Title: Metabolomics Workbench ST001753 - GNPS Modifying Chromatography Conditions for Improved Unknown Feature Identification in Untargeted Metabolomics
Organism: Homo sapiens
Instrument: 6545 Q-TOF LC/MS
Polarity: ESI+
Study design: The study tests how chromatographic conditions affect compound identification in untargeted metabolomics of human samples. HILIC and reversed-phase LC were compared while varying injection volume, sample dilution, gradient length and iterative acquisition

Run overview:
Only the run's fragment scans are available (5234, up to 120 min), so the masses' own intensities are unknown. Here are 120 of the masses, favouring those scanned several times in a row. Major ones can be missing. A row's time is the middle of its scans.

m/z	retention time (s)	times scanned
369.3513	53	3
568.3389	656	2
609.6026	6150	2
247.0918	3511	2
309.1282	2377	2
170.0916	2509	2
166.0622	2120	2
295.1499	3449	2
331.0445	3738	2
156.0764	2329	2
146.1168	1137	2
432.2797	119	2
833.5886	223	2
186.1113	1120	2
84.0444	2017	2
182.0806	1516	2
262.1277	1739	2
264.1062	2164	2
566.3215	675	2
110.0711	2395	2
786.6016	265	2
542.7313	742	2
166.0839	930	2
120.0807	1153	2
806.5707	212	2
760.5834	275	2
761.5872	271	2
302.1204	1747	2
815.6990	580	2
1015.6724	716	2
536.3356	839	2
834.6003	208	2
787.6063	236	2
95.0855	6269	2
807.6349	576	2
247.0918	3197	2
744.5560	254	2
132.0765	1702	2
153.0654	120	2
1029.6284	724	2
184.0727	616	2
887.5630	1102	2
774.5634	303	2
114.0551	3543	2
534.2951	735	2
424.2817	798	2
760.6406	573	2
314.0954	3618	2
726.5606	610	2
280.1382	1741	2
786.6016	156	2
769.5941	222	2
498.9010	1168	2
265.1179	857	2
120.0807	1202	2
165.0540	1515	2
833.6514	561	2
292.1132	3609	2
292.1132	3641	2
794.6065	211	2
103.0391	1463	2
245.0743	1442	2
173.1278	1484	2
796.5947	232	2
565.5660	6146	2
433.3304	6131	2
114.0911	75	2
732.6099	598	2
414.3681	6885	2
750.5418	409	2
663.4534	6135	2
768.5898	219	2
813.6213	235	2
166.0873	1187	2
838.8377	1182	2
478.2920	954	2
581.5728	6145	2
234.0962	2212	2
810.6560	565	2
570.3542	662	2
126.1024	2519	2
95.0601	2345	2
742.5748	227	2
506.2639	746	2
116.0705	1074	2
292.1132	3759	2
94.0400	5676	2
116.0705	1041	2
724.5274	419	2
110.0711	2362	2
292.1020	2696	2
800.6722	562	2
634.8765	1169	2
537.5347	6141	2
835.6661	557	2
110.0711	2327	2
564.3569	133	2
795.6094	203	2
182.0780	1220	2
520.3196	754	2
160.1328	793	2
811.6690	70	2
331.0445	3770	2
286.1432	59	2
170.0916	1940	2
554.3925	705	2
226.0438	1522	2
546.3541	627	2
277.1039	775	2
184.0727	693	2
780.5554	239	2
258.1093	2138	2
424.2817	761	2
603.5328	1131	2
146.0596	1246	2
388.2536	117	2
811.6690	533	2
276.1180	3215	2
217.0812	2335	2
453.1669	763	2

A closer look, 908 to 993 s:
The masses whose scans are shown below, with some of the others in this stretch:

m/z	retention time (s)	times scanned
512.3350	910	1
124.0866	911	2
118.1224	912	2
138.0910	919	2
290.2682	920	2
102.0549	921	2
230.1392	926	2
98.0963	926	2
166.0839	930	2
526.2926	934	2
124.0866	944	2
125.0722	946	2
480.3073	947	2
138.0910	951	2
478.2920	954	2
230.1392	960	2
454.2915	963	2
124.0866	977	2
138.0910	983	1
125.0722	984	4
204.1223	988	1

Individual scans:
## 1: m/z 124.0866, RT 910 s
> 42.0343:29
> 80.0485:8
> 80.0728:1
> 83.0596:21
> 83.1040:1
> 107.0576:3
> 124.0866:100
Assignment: Ion formula C6H10N3+; adduct and structure open.
Peak assignments: 42.0343: C2H4N+ loss of C4H6N2 | 80.0485: C5H6N+ loss of CH4N2 | 83.0596: C4H7N2+ loss of C2H3N | 124.0866: precursor

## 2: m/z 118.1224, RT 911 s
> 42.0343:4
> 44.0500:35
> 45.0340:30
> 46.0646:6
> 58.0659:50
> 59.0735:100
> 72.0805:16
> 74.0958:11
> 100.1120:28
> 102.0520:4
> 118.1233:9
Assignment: [M+H]+ of C6H15NO, probably N,N-Diethylethanolamine, CCN(CC)CCO.
Peak assignments: 42.0343: C2H4N+ | 44.0500: C2H6N+ loss of C4H10O | 45.0340: C2H5O+ loss of C4H11N | 46.0646: C2H8N+ loss of C4H8O | 58.0659: C3H8N+ loss of C3H8O | 72.0805: C4H10N+ loss of C2H6O | 74.0958: C4H12N+ loss of C2H4O | 100.1120: C6H14N+ loss of H2O | 118.1233: precursor
Structure candidates for C6H15NO [M+H]+, most likely first: N,N-Diethylethanolamine, CCN(CC)CCO (0.80) | none of these (0.20)

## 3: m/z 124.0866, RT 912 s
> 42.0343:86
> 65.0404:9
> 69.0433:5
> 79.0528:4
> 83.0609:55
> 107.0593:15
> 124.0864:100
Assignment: Ion formula C6H10N3+; adduct and structure open.
Peak assignments: 42.0343: C2H4N+ loss of C4H6N2 | 83.0609: C4H7N2+ loss of C2H3N | 107.0593: C6H7N2+ loss of NH3 | 124.0864: precursor

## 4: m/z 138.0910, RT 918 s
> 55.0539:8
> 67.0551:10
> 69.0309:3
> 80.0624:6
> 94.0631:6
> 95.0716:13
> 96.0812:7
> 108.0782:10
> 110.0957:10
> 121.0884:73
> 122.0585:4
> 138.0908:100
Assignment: Ion formula C8H12NO+; adduct and structure open. A better scan would help confirm this.
Peak assignments: 55.0539: C4H7+ loss of C4H5NO | 96.0812: C6H10N+ loss of C2H2O | 110.0957: C7H12N+ loss of CO | 121.0884: C8H11N+• | 138.0908: precursor
Structure candidates, most likely first: 2,4,6-Trimethylpyridine 1-oxide, Cc1cc(C)[n+]([O-])c(C)c1 as [M+H]+ (0.23) | 1-hydroxy-2,4,5-trimethylpyridin-1-ium, Cc1cc(C)[n+](O)cc1C as [M]+ (0.12) | 1-hydroxy-2,3,6-trimethylpyridin-1-ium, Cc1ccc(C)[n+](O)c1C as [M]+ (0.09) | 1-hydroxy-2,3,4-trimethylpyridin-1-ium, Cc1cc[n+](O)c(C)c1C as [M]+ (0.06) | 2,3,5-trimethyl-1-oxidopyridin-1-ium, Cc1cc(C)c(C)[n+]([O-])c1 as [M+H]+ (0.04) | none of these (0.46)

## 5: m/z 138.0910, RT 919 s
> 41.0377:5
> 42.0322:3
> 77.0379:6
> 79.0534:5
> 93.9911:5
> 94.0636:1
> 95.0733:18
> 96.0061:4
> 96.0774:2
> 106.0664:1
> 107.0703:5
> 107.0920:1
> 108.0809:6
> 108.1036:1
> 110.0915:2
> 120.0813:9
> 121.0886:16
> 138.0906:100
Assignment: Ion formula C8H12NO+; adduct and structure open.
Peak assignments: 41.0377: C3H5+ loss of C5H7NO | 77.0379: C6H5+ loss of C2H7NO | 79.0534: C6H7+ loss of C2H5NO | 108.0809: C7H10N+ loss of CH2O | 120.0813: C8H10N+ loss of H2O | 121.0886: C8H11N+• | 138.0906: precursor
Structure candidates, most likely first: 2,4,6-Trimethylpyridine 1-oxide, Cc1cc(C)[n+]([O-])c(C)c1 as [M+H]+ (0.24) | 1-hydroxy-2,4,5-trimethylpyridin-1-ium, Cc1cc(C)[n+](O)cc1C as [M]+ (0.13) | 1-hydroxy-2,3,6-trimethylpyridin-1-ium, Cc1ccc(C)[n+](O)c1C as [M]+ (0.09) | 1-hydroxy-2,3,4-trimethylpyridin-1-ium, Cc1cc[n+](O)c(C)c1C as [M]+ (0.07) | 2,3,5-trimethyl-1-oxidopyridin-1-ium, Cc1cc(C)c(C)[n+]([O-])c1 as [M+H]+ (0.04) | none of these (0.43)

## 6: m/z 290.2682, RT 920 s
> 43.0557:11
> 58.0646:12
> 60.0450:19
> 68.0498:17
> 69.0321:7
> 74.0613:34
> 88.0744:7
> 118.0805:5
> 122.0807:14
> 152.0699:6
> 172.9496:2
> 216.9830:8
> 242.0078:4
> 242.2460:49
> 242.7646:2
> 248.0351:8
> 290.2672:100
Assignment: Likely formula C16H35NO3 ([M+H]+, ion C16H36NO3+). A better scan would help confirm this.
Peak assignments: 58.0646: C3H8N+ | 60.0450: C2H6NO+ | 68.0498: C4H6N+ | 122.0807: C4H12NO3+ loss of C12H24 | 242.2460: C15H32NO+ loss of CH4O2 | 290.2672: precursor
Structure candidates for C16H32O3 [M+NH4]+, most likely first: hydroxyhexadecanoate, CCCCCCCCCCCCCCC(O)C(=O)O (0.12) | none of these (0.88)

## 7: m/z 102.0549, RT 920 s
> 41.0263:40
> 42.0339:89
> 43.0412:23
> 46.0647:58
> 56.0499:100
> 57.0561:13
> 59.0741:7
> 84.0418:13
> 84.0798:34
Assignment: Likely formula C4H7NO2 ([M+H]+, ion C4H8NO2+).
Peak assignments: 42.0339: C2H4N+ loss of C2H4O2 | 46.0647: C2H8N+ loss of C2O2 | 56.0499: C3H6N+ loss of CH2O2

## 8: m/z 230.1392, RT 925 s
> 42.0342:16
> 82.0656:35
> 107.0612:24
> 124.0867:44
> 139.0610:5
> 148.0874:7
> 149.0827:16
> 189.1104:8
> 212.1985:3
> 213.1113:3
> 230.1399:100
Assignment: Ion formula C12H16N5+; adduct and structure open. Likely class: Diazines.
Peak assignments: 42.0342: C2H4N+ loss of C10H12N4 | 82.0656: C5H8N+ loss of C7H8N4 | 124.0867: C6H10N3+ loss of C6H6N2 | 148.0874: C8H10N3+ loss of C4H6N2 | 149.0827: C7H9N4+ loss of C5H7N | 230.1399: precursor

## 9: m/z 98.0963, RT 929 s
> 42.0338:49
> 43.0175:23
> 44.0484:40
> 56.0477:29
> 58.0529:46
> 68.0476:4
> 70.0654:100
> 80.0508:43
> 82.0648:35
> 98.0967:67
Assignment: Likely formula C6H11N ([M+H]+, ion C6H12N+).
Peak assignments: 42.0338: C2H4N+ loss of C4H8 | 70.0654: C4H8N+ loss of C2H4 | 82.0648: C5H8N+ loss of CH4 | 98.0967: precursor
Structure candidates for C6H11N [M+H]+, most likely first: 1-cyclopropylazetidine, C1CN(C2CC2)C1 (0.12) | 2-propan-2-ylideneazetidine, CC(C)=C1CCN1 (0.03) | none of these (0.85)

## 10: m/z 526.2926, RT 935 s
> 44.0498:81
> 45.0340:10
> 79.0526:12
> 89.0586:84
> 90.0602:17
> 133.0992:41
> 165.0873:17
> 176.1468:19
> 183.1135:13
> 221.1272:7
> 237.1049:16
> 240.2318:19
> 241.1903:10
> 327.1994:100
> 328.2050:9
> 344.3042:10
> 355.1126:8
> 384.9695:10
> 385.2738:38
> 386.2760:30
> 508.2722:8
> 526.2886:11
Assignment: [M+H]+ of LPE 22:6, C27H44NO7P (rule-based lipid annotation).
Peak assignments: 44.0498: C2H6N+ | 45.0340: C2H5O+ | 183.1135: C7H20O3P+ | 240.2318: C15H30NO+ | 327.1994: C24H25N+• | 385.2738: C25H37O3+ loss of C2H8NO4P | 526.2886: precursor

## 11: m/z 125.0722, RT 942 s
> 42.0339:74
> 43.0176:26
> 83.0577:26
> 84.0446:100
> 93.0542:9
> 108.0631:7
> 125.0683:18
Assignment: Ion formula C6H9N2O+; adduct and structure open.
Peak assignments: 42.0339: C2H4N+ loss of C4H5NO | 43.0176: C2H3O+ loss of C4H6N2 | 84.0446: C4H6NO+ loss of C2H3N

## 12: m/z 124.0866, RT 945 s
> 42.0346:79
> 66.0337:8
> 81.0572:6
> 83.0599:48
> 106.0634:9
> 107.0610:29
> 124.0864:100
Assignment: Ion formula C6H10N3+; adduct and structure open.
Peak assignments: 42.0346: C2H4N+ loss of C4H6N2 | 66.0337: C4H4N+ loss of C2H6N2 | 83.0599: C4H7N2+ loss of C2H3N | 107.0610: C6H7N2+ loss of NH3 | 124.0864: precursor

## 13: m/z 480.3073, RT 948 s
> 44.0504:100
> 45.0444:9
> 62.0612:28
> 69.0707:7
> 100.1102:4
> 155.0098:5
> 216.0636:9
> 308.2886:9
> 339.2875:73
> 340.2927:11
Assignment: lysophosphatidylethanolamine; LPE 18:1; C23H46NO7P; [M+H]+.
Peak assignments: 69.0707: C5H9+ | 155.0098: C3H8O5P+ | 216.0636: C5H15NO6P+ | 339.2875: C21H39O3+ loss of C2H8NO4P

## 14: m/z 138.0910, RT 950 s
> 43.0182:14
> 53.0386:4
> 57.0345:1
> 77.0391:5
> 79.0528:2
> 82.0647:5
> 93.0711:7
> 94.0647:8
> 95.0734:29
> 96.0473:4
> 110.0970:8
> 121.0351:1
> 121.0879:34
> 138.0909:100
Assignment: Likely formula C8H11NO ([M+H]+, ion C8H12NO+).
Peak assignments: 43.0182: C2H3O+ loss of C6H9N | 53.0386: C4H5+ loss of C4H7NO | 77.0391: C6H5+ loss of C2H7NO | 82.0647: C5H8N+ loss of C3H4O | 94.0647: C6H8N+ loss of C2H4O | 110.0970: C7H12N+ loss of CO | 121.0879: C8H11N+• | 138.0909: precursor
Structure candidates, most likely first: 2,4,6-Trimethylpyridine 1-oxide, Cc1cc(C)[n+]([O-])c(C)c1 as [M+H]+ (0.25) | 1-hydroxy-2,4,5-trimethylpyridin-1-ium, Cc1cc(C)[n+](O)cc1C as [M]+ (0.13) | 1-hydroxy-2,3,6-trimethylpyridin-1-ium, Cc1ccc(C)[n+](O)c1C as [M]+ (0.09) | 1-hydroxy-2,3,4-trimethylpyridin-1-ium, Cc1cc[n+](O)c(C)c1C as [M]+ (0.07) | 2,3,5-trimethyl-1-oxidopyridin-1-ium, Cc1cc(C)c(C)[n+]([O-])c1 as [M+H]+ (0.04) | none of these (0.42)

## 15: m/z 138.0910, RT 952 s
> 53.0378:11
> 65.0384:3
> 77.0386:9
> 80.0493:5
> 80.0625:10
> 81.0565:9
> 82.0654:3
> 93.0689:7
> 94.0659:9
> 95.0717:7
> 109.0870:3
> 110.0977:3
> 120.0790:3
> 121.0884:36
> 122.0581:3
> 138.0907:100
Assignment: Likely formula C8H11NO ([M+H]+, ion C8H12NO+).
Peak assignments: 53.0378: C4H5+ loss of C4H7NO | 65.0384: C5H5+ loss of C3H7NO | 77.0386: C6H5+ loss of C2H7NO | 80.0493: C5H6N+ loss of C3H6O | 93.0689: C7H9+ loss of CH3NO | 94.0659: C6H8N+ loss of C2H4O | 121.0884: C8H11N+• | 138.0907: precursor

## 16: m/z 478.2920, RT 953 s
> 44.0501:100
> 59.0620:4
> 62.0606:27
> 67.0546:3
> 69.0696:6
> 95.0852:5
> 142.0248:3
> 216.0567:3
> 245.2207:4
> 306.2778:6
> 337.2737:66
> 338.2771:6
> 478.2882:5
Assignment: Level 3: LPE 18:2 | C23H44NO7P | [M+H]+.
Peak assignments: 44.0501: C2H6N+ | 62.0606: C2H8NO+ | 69.0696: C5H9+ | 95.0852: C7H11+ | 306.2778: C20H36NO+ loss of C3H9O6P | 337.2737: C21H37O3+ loss of C2H8NO4P | 478.2882: precursor

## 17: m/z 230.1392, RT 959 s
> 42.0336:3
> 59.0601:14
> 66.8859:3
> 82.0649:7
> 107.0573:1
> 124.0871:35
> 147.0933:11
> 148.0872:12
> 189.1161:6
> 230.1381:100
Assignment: Ion formula C12H16N5+; adduct and structure open.
Peak assignments: 42.0336: C2H4N+ loss of C10H12N4 | 59.0601: C2H7N2+ loss of C10H9N3 | 82.0649: C5H8N+ loss of C7H8N4 | 124.0871: C6H10N3+ loss of C6H6N2 | 148.0872: C8H10N3+ loss of C4H6N2 | 230.1381: precursor

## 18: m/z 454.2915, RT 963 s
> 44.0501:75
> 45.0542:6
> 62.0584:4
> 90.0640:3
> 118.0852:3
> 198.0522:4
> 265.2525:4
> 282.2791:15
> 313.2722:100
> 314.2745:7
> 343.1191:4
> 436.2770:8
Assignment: LPE 16:0, C21H44NO7P, [M+H]+; lysophosphatidylethanolamine by its class-specific fragments. Branching and the place of the chain on the backbone are not determined.
Peak assignments: 44.0501: C2H6N+ | 198.0522: C5H13NO5P+ | 282.2791: C18H36NO+ loss of C3H9O6P | 313.2722: C19H37O3+ loss of C2H8NO4P

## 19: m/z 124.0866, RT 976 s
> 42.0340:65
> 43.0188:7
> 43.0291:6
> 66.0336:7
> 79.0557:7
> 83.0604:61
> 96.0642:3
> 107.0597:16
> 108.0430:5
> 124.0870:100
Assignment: Ion formula C6H10N3+; adduct and structure open.
Peak assignments: 42.0340: C2H4N+ loss of C4H6N2 | 66.0336: C4H4N+ loss of C2H6N2 | 83.0604: C4H7N2+ loss of C2H3N | 107.0597: C6H7N2+ loss of NH3 | 124.0870: precursor

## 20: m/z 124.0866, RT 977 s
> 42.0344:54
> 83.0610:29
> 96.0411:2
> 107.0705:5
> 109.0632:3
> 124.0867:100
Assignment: Ion formula C6H10N3+; adduct and structure open.
Peak assignments: 42.0344: C2H4N+ loss of C4H6N2 | 83.0610: C4H7N2+ loss of C2H3N | 124.0867: precursor

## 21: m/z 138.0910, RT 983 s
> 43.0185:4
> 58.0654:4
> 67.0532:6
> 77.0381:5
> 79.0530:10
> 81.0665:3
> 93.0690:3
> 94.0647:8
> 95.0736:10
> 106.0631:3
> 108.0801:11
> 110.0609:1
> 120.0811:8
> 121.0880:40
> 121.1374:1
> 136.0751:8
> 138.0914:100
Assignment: Ion formula C8H12NO+; adduct and structure open.
Peak assignments: 43.0185: C2H3O+ loss of C6H9N | 58.0654: C3H8N+ loss of C5H4O | 67.0532: C5H7+ loss of C3H5NO | 77.0381: C6H5+ loss of C2H7NO | 93.0690: C7H9+ loss of CH3NO | 94.0647: C6H8N+ loss of C2H4O | 108.0801: C7H10N+ loss of CH2O | 120.0811: C8H10N+ loss of H2O | 121.0880: C8H11N+• | 138.0914: precursor
Structure candidates, most likely first: 2,4,6-Trimethylpyridine 1-oxide, Cc1cc(C)[n+]([O-])c(C)c1 as [M+H]+ (0.08) | 1-hydroxy-2,3,6-trimethylpyridin-1-ium, Cc1ccc(C)[n+](O)c1C as [M]+ (0.06) | none of these (0.86)

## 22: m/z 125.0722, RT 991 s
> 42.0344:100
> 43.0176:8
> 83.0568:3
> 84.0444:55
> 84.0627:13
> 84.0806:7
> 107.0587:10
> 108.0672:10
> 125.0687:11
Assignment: Ion formula C6H9N2O+; adduct and structure open.
Peak assignments: 42.0344: C2H4N+ loss of C4H5NO | 43.0176: C2H3O+ loss of C4H6N2 | 84.0444: C4H6NO+ loss of C2H3N | 108.0672: C6H8N2+•

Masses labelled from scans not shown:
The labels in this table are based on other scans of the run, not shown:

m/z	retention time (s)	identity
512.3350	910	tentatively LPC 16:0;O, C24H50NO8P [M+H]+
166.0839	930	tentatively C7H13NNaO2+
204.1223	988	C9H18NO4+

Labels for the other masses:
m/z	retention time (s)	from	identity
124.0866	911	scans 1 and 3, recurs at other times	C6H10N3+ (perhaps background, or a peak's tail)
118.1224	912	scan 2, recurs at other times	likely N,N-Diethylethanolamine, C6H15NO [M+H]+, usually a lab contaminant (perhaps background, or a peak's tail)
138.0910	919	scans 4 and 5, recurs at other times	probably C8H12NO+ (perhaps background, or a peak's tail)
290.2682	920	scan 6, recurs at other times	probably C16H35NO3 [M+H]+ (perhaps background, or a peak's tail)
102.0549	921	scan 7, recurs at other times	probably C4H7NO2 [M+H]+ (perhaps background, or a peak's tail)
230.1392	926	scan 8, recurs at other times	C12H16N5+ (perhaps background, or a peak's tail)
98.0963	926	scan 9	probably C6H11N [M+H]+
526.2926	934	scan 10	LPE 22:6, C27H44NO7P [M+H]+
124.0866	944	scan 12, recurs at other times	C6H10N3+ (perhaps background, or a peak's tail)
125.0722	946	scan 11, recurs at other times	C6H9N2O+ (perhaps background, or a peak's tail)
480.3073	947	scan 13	LPE 18:1, C23H46NO7P [M+H]+
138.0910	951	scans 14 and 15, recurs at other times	probably C8H11NO [M+H]+ (perhaps background, or a peak's tail)
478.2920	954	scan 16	LPE 18:2, C23H44NO7P [M+H]+
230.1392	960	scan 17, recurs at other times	C12H16N5+ (perhaps background, or a peak's tail)
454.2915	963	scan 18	LPE 16:0, C21H44NO7P [M+H]+
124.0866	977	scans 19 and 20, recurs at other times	C6H10N3+ (perhaps background, or a peak's tail)
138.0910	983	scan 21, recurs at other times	C8H12NO+ (perhaps background, or a peak's tail)
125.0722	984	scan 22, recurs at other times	C6H9N2O+ (perhaps background, or a peak's tail)